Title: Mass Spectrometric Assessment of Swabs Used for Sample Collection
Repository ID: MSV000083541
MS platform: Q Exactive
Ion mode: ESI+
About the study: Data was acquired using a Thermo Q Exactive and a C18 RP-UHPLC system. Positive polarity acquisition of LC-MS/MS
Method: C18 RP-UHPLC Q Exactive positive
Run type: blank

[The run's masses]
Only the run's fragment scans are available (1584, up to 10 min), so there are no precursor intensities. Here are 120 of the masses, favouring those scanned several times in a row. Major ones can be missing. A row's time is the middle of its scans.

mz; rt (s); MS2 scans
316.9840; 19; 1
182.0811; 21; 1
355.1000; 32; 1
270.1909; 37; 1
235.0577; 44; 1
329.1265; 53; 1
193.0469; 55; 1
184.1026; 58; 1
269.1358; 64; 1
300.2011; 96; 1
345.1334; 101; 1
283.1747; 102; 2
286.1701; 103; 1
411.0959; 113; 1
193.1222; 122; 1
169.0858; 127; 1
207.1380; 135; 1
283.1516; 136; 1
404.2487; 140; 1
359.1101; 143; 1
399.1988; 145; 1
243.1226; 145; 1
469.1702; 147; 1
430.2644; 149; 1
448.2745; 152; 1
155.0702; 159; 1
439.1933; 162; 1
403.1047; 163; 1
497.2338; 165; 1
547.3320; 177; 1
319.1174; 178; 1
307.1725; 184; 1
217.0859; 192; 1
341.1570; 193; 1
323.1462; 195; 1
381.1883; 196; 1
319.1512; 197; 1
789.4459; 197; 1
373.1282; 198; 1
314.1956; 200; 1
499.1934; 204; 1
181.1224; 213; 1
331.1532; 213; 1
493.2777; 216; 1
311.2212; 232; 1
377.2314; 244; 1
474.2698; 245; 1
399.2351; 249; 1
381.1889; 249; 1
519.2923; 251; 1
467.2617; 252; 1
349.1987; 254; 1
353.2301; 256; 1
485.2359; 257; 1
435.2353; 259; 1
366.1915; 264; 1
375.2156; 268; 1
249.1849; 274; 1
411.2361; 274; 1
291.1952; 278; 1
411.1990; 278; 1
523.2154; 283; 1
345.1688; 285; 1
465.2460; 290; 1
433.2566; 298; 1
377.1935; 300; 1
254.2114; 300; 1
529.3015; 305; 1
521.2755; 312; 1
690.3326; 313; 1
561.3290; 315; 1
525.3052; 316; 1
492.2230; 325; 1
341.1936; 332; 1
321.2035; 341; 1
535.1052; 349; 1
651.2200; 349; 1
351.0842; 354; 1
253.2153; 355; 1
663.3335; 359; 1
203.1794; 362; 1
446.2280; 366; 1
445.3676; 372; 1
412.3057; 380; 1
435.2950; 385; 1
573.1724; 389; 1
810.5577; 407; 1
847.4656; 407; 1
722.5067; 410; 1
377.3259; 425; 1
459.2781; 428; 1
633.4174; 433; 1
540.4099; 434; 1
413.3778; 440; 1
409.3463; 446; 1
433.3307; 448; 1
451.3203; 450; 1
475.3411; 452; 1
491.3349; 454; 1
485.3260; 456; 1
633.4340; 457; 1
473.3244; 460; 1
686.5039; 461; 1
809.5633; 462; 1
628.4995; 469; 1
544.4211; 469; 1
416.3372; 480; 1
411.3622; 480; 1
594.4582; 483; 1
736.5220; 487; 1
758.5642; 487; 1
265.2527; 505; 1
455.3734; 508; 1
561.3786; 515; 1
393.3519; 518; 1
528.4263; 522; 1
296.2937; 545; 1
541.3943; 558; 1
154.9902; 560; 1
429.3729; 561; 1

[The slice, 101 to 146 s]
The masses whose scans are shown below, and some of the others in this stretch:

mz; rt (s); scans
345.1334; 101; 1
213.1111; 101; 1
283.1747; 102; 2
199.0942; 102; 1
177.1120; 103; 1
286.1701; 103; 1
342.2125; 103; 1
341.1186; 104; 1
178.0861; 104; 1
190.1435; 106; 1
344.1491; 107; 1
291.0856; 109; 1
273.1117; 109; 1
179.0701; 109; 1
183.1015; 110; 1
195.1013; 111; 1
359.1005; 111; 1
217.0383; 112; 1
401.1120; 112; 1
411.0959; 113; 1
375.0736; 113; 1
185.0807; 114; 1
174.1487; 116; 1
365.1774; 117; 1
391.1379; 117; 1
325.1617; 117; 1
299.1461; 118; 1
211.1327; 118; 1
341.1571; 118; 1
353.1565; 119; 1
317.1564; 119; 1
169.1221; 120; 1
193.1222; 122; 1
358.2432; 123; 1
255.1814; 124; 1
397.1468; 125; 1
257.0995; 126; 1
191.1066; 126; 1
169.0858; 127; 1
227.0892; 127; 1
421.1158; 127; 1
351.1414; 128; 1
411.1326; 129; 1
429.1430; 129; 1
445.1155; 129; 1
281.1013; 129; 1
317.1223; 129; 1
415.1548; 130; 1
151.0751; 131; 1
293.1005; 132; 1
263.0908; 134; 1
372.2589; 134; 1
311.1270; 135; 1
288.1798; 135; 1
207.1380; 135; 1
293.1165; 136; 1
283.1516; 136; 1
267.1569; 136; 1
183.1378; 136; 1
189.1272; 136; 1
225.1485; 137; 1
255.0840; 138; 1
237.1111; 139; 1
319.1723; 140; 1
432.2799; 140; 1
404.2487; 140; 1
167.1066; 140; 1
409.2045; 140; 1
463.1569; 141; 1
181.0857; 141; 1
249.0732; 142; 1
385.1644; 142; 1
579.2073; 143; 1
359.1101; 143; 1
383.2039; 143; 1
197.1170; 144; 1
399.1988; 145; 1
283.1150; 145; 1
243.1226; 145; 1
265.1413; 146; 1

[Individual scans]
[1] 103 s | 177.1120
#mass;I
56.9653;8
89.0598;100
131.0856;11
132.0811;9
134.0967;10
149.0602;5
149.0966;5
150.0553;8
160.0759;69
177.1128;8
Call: Composition C8H17O4+; not identified further. Confidence 0.94.
Peak formulas, by exact mass:
89.0598 C4H9O2+ (C4H8O2 lost)
177.1128 C8H17O4+ (precursor)

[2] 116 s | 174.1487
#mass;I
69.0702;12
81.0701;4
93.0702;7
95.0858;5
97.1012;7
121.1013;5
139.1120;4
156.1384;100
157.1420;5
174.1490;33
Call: [M+H]+ of C9H19NO2; best candidate, uncertain: 9-aminononanoic acid, NCCCCCCCCC(=O)O. Confidence 0.67.
Peak formulas, by exact mass:
69.0702 C5H9+
81.0701 C6H9+
93.0702 C7H9+
95.0858 C7H11+
97.1012 C7H13+ (C2H7NO2 lost)
121.1013 C9H13+ (2 H2O + NH3 lost)
139.1120 C9H15O+ (H2O + NH3 lost)
156.1384 C9H18NO+ (H2O lost)
174.1490 C9H20NO2+ (precursor)
Ranked candidates for C9H19NO2 [M+H]+:
9-aminononanoic acid, NCCCCCCCCC(=O)O, p=0.67
other, p=0.33

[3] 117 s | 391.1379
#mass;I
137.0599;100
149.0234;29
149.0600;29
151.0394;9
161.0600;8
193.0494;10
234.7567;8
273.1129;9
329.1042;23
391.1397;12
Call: Ion formula probably C20H23O8+. Confidence 0.83.
Peak formulas, by exact mass:
137.0599 C8H9O2+
149.0234 C8H5O3+
149.0600 C9H9O2+
151.0394 C8H7O3+
161.0600 C10H9O2+
193.0494 C10H9O4+
273.1129 C16H17O4+
391.1397 C20H23O8+ (precursor)

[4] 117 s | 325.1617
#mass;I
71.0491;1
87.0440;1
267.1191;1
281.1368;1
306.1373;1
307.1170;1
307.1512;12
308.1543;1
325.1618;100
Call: C15H26NaO6+; most likely C15H26O6 as [M+Na]+. No structure assigned. Confidence 0.84.
Peak formulas, by exact mass:
71.0491 C4H7O+
87.0440 C4H7O2+
281.1368 C13H22NaO5+ (C2H4O lost)
307.1512 C15H24NaO5+ (H2O lost)
325.1618 C15H26NaO6+ (precursor)

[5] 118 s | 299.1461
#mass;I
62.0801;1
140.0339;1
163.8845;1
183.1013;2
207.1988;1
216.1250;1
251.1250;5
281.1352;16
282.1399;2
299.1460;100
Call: Ion formula probably C13H24NaO6+. Confidence 0.51.
Peak formulas, by exact mass:
183.1013 C10H15O3+
251.1250 C12H20NaO4+ (CH4O2 lost)
281.1352 C13H22NaO5+ (H2O lost)
299.1460 C13H24NaO6+ (precursor)

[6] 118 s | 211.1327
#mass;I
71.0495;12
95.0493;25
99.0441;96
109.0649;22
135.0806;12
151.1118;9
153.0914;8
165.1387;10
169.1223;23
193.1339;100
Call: C12H19O3+; most likely C12H18O3 as [M+H]+. No structure assigned. Confidence 0.85.
Peak formulas, by exact mass:
71.0495 C4H7O+
95.0493 C6H7O+
99.0441 C5H7O2+
109.0649 C7H9O+
135.0806 C9H11O+ (C3H8O2 lost)
151.1118 C10H15O+ (C2H4O2 lost)
153.0914 C9H13O2+ (C3H6O lost)
169.1223 C10H17O2+ (C2H2O lost)

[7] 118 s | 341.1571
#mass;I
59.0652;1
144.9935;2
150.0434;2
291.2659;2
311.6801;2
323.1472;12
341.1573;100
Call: Ion formula probably C15H26NaO7+. Another ion of the same compound would help confirm this. Confidence 0.69.
Peak formulas, by exact mass:
323.1472 C15H24NaO6+ (H2O lost)
341.1573 C15H26NaO7+ (precursor)

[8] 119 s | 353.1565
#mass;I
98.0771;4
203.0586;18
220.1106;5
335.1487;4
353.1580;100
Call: Ion formula probably C16H26NaO7+. This scan alone may not settle the call.

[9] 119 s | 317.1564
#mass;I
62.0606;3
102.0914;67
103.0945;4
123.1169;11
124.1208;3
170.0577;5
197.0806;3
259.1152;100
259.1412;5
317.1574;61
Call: Small ions: 123.1169 C9H15+, 102.0914 C5H12NO+. No formula scored well. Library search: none.

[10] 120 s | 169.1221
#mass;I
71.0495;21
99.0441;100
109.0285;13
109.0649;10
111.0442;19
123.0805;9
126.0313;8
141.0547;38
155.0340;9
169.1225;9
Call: C10H17O2+; most likely C10H16O2 as [M+H]+. No structure assigned. Confidence 0.86.
Peak formulas, by exact mass:
71.0495 C4H7O+ (C6H10O lost)
99.0441 C5H7O2+ (C5H10 lost)
109.0649 C7H9O+ (C3H8O lost)
111.0442 C6H7O2+ (C4H10 lost)
123.0805 C8H11O+ (C2H6O lost)
169.1225 C10H17O2+ (precursor)

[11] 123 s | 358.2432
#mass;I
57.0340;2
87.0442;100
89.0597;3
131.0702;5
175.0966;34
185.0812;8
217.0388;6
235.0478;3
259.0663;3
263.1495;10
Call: Small ions: 131.0702 C6H11O3+, 87.0442 C4H7O2+. No formula scored well. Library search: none.

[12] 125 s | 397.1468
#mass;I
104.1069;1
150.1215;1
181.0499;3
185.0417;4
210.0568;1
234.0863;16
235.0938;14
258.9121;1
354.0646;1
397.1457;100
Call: [M+Na]+ of C17H26O9; a weak lead is Dihydrosyringin, COc1cc(CCCO)cc(OC)c1OC1OC(CO)C(O)C(O)C1O or something close to it. Confidence 0.52. Class: Organooxygen compounds.
Peak formulas, by exact mass:
181.0499 C9H9O4+
185.0417 C6H10NaO5+
234.0863 C11H15NaO4+•
235.0938 C11H16NaO4+
397.1457 C17H26NaO9+ (precursor)

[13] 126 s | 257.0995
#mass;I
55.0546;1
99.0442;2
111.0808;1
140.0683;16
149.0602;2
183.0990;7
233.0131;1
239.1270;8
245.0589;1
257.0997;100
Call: Composition C10H18NaO6+; not identified further. Another ion of the same compound would help confirm this.

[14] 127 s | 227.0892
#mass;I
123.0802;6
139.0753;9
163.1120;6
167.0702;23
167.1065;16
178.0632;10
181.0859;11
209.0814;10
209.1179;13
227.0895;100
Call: No formula scored well. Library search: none.

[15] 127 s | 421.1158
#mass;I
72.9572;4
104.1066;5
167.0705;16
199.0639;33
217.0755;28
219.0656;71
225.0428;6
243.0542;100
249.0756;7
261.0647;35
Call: Small ions: 104.1066 C5H14NO+. Tentative formulas, best first: C20H22ClN2O6+ 0.28. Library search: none.

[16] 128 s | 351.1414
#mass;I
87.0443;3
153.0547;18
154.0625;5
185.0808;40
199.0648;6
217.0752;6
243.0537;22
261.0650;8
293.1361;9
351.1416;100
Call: [M+Na]+ of C16H24O7; a weak lead is CC(O)CCc1ccc(OC2OC(CO)C(O)C(O)C2O)cc1 or something close to it. Another ion of the same compound would help confirm this. Confidence 0.63.
Peak formulas, by exact mass:
87.0443 C4H7O2+
153.0547 C8H9O3+
154.0625 C8H10O3+•
185.0808 C9H13O4+
293.1361 C14H22NaO5+ (C2H2O2 lost)
351.1416 C16H24NaO7+ (precursor)

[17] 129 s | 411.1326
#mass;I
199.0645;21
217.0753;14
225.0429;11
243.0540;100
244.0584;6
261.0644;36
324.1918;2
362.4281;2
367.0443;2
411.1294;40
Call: Reads as metal adduct ion. Confidence 0.69.

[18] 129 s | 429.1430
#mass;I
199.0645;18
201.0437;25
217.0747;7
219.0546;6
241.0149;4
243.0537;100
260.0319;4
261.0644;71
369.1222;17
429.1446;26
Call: Precursor loses C2H4O2 to 369.1222. Tentative formulas, best first: C17H25N4O7S+ 0.09. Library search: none.

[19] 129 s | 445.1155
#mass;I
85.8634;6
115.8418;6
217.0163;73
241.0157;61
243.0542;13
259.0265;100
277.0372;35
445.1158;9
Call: Tentative formulas, best first: C19H25O10S+ 0.85. Top candidate: [M+H]+ of C19H24O10S. Under C19H25O10S+: peaks explained: 277.0372 C10H13O7S+, 259.0265 C10H11O6S+, 243.0542 C7H15O7S+, 241.0157 C10H9O5S+, 217.0163 C8H9O5S+. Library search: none.

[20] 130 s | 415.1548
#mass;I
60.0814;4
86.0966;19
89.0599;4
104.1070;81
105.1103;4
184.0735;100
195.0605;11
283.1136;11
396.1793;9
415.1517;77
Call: Precursor loses C5H8O4 to 283.1136. Small ions: 104.1070 C5H14NO+, 86.0966 C5H12N+. Possible markers: 104.1070 (choline). No formula scored well. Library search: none.

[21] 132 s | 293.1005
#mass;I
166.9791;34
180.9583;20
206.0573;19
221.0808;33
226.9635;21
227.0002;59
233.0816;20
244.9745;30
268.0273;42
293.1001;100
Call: No formula scored well. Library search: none.

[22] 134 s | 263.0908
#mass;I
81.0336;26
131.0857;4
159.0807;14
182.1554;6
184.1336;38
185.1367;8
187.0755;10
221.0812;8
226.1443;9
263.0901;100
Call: Ion formula probably C14H15O5+.

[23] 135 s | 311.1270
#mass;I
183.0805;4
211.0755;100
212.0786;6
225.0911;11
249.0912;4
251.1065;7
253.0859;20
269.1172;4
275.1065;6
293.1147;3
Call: C19H19O4+; most likely C19H18O4 as [M+H]+. No structure assigned. Confidence 0.80.
Peak formulas, by exact mass:
211.0755 C14H11O2+
225.0911 C15H13O2+ (C4H6O2 lost)
251.1065 C17H15O2+ (C2H4O2 lost)
253.0859 C16H13O3+ (C3H6O lost)
275.1065 C19H15O2+ (2 H2O lost)
Ranked candidates for C19H18O4 [M+H]+:
O=C1CCc2ccc(O)c(c2)-c2cc(ccc2O)CCC(=O)C1 (in silico), p=0.11
O=C1C=CC(O)Cc2ccc(O)c(c2)-c2cc(ccc2O)CC1, p=0.06
other, p=0.83

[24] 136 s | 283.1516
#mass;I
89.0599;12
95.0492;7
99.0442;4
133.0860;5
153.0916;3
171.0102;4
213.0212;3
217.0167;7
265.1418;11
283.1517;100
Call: Ion formula probably C13H24NaO5+. This scan alone may not settle the call. Confidence 0.81.
Peak formulas, by exact mass:
89.0599 C4H9O2+
95.0492 C6H7O+
99.0442 C5H7O2+
133.0860 C6H13O3+
153.0916 C9H13O2+
265.1418 C13H22NaO4+ (H2O lost)
283.1517 C13H24NaO5+ (precursor)

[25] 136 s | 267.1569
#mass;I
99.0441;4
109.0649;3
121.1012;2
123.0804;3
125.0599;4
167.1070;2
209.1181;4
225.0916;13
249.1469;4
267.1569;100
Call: Ion formula probably C13H24NaO4+. This spectrum alone may not be enough to confirm it. Confidence 0.59.
Peak formulas, by exact mass:
99.0441 C5H7O2+
109.0649 C7H9O+
121.1012 C9H13+
123.0804 C8H11O+
125.0599 C7H9O2+
167.1070 C10H15O2+
249.1469 C13H22NaO3+ (H2O lost)
267.1569 C13H24NaO4+ (precursor)

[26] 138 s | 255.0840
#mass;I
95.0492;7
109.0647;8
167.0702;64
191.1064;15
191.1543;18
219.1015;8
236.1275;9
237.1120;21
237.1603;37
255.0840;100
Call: Small ions: 109.0647 C7H9O+, 95.0492 C6H7O+. No formula scored well. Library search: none.

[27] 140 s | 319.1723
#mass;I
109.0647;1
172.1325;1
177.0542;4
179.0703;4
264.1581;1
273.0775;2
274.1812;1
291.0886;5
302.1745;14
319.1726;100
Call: Ion formula probably C13H28NaO7+. Another ion of the same compound would help confirm this.

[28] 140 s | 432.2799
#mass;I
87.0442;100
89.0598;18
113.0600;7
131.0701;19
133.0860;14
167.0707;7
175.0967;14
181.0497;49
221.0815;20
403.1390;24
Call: [M+NH4]+ of C18H38O10; best candidate, uncertain: Nonaethylene glycol, OCCOCCOCCOCCOCCOCCOCCOCCOCCO. Confidence 0.58.
Peak formulas, by exact mass:
87.0442 C4H7O2+
89.0598 C4H9O2+
113.0600 C6H9O2+
131.0701 C6H11O3+
133.0860 C6H13O3+
167.0707 C9H11O3+
175.0967 C8H15O4+
181.0497 C9H9O4+
221.0815 C12H13O4+
Ranked candidates for C18H38O10 [M+NH4]+:
Nonaethylene glycol, OCCOCCOCCOCCOCCOCCOCCOCCOCCO, p=0.58
other, p=0.42

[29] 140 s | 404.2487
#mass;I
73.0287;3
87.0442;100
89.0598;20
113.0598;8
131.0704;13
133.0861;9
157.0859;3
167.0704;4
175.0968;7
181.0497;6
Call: Ion formula probably C16H38NO10+. Another ion of the same compound would help confirm this. Confidence 0.62.
Peak formulas, by exact mass:
87.0442 C4H7O2+
89.0598 C4H9O2+
113.0598 C6H9O2+
131.0704 C6H11O3+
133.0861 C6H13O3+
175.0968 C8H15O4+
181.0497 C9H9O4+

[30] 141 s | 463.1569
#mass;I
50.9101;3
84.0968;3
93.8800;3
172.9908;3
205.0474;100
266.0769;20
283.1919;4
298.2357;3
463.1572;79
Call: Ion formula probably C21H28NaO10+. Confidence 0.74.
Peak formulas, by exact mass:
205.0474 C9H10NaO4+
266.0769 C11H15NaO6+•
463.1572 C21H28NaO10+ (precursor)

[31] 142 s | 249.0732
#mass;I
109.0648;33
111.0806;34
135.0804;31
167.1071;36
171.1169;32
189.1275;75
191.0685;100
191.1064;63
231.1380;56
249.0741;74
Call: Ion formula probably C11H14NaO5+. Confidence 0.63.
Peak formulas, by exact mass:
109.0648 C7H9O+
111.0806 C7H11O+
135.0804 C9H11O+
191.0685 C9H12NaO3+ (C2H2O2 lost)
249.0741 C11H14NaO5+ (precursor)

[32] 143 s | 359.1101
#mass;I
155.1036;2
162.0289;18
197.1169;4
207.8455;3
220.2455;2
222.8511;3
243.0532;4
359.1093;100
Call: Ion formula probably C17H20NaO7+. Confidence 0.56.
Peak formulas, by exact mass:
162.0289 C7H7NaO3+•
197.1169 C11H17O3+
359.1093 C17H20NaO7+ (precursor)

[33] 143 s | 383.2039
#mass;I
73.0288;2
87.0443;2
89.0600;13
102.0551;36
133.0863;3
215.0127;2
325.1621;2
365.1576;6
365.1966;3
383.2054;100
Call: Ion formula probably C18H32NaO7+. This scan alone may not settle the call.

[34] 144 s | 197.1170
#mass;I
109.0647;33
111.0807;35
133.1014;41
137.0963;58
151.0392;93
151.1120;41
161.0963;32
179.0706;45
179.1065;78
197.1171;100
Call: Composition C11H17O3+; not identified further. Confidence 1.00.
Peak formulas, by exact mass:
109.0647 C7H9O+ (C4H8O2 lost)
111.0807 C7H11O+ (C4H6O2 lost)
133.1014 C10H13+ (CH2O2 + H2O lost)
137.0963 C9H13O+ (C2H4O2 lost)
151.1120 C10H15O+ (CH2O2 lost)
161.0963 C11H13O+ (2 H2O lost)
179.1065 C11H15O2+ (H2O lost)
197.1171 C11H17O3+ (precursor)

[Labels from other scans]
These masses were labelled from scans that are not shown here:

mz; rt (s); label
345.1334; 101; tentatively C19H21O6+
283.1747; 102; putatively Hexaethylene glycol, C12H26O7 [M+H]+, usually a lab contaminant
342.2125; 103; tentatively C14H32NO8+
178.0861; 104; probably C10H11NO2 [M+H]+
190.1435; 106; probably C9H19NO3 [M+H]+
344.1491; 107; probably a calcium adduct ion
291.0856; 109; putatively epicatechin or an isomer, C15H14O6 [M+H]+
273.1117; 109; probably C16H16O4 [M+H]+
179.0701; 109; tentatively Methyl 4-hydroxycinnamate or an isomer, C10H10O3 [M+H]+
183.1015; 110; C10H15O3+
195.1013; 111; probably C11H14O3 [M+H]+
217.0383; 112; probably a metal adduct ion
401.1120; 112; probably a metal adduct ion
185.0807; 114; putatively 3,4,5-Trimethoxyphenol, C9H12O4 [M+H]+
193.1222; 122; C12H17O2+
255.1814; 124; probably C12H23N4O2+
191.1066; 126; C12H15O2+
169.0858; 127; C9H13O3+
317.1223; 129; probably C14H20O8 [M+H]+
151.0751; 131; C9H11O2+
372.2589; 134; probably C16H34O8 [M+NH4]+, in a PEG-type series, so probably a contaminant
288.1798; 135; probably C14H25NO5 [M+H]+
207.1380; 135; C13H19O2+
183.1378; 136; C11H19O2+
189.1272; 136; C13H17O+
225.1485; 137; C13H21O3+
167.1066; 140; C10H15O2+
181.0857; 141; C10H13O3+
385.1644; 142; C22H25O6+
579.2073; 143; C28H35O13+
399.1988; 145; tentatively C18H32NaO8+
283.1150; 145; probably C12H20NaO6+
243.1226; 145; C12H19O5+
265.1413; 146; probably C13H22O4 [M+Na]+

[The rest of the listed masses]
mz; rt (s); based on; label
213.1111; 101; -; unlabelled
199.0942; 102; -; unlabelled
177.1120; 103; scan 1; C8H17O4+
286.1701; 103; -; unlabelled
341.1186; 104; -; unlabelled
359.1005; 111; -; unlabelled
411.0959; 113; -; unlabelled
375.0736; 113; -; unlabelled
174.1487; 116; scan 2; tentatively 9-aminononanoic acid, C9H19NO2 [M+H]+
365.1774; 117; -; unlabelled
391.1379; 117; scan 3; tentatively C20H23O8+
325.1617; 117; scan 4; probably C15H26O6 [M+Na]+
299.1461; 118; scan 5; tentatively C13H24NaO6+
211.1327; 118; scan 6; probably C12H18O3 [M+H]+
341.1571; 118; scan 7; tentatively C15H26NaO7+
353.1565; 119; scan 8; tentatively C16H26NaO7+
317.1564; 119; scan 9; unlabelled
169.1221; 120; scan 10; probably C10H16O2 [M+H]+
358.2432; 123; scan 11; unlabelled
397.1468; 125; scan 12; tentatively Dihydrosyringin or an isomer, C17H26O9 [M+Na]+
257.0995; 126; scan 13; probably C10H18NaO6+
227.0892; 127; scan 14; unlabelled
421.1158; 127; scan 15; unlabelled
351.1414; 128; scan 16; tentatively CC(O)CCc1ccc(OC2OC(CO)C(O)C(O)C2O)cc1 or an isomer, C16H24O7 [M+Na]+
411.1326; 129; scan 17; probably a metal adduct ion
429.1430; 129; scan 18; unlabelled
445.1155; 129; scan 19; unlabelled
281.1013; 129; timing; probably [M+H-2H2O]+ of the molecule that gives 317.1223 (C14H20O8)
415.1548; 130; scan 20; unlabelled
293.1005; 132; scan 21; unlabelled
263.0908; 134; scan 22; tentatively C14H15O5+
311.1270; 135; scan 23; probably C19H18O4 [M+H]+
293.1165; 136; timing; probably [M+H-H2O]+ of the molecule that gives 311.1270 (C19H18O4)
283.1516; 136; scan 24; tentatively C13H24NaO5+
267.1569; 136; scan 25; tentatively C13H24NaO4+
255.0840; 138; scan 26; unlabelled
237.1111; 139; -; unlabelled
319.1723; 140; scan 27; tentatively C13H28NaO7+
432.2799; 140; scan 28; tentatively Nonaethylene glycol, C18H38O10 [M+NH4]+, usually a lab contaminant
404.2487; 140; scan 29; tentatively C16H38NO10+
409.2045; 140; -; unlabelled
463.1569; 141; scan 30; tentatively C21H28NaO10+
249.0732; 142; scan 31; tentatively C11H14NaO5+
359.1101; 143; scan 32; tentatively C17H20NaO7+
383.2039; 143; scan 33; tentatively C18H32NaO7+
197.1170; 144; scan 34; C11H17O3+

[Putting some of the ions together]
- At 129 s, 2 masses probably come from one molecule, C14H20O8: 317.1223 [M+H]+ and 281.1013 [M+H-2H2O]+.
- At 135 s, 2 masses probably come from one molecule, C19H18O4: 311.1270 [M+H]+ and 293.1165 [M+H-H2O]+.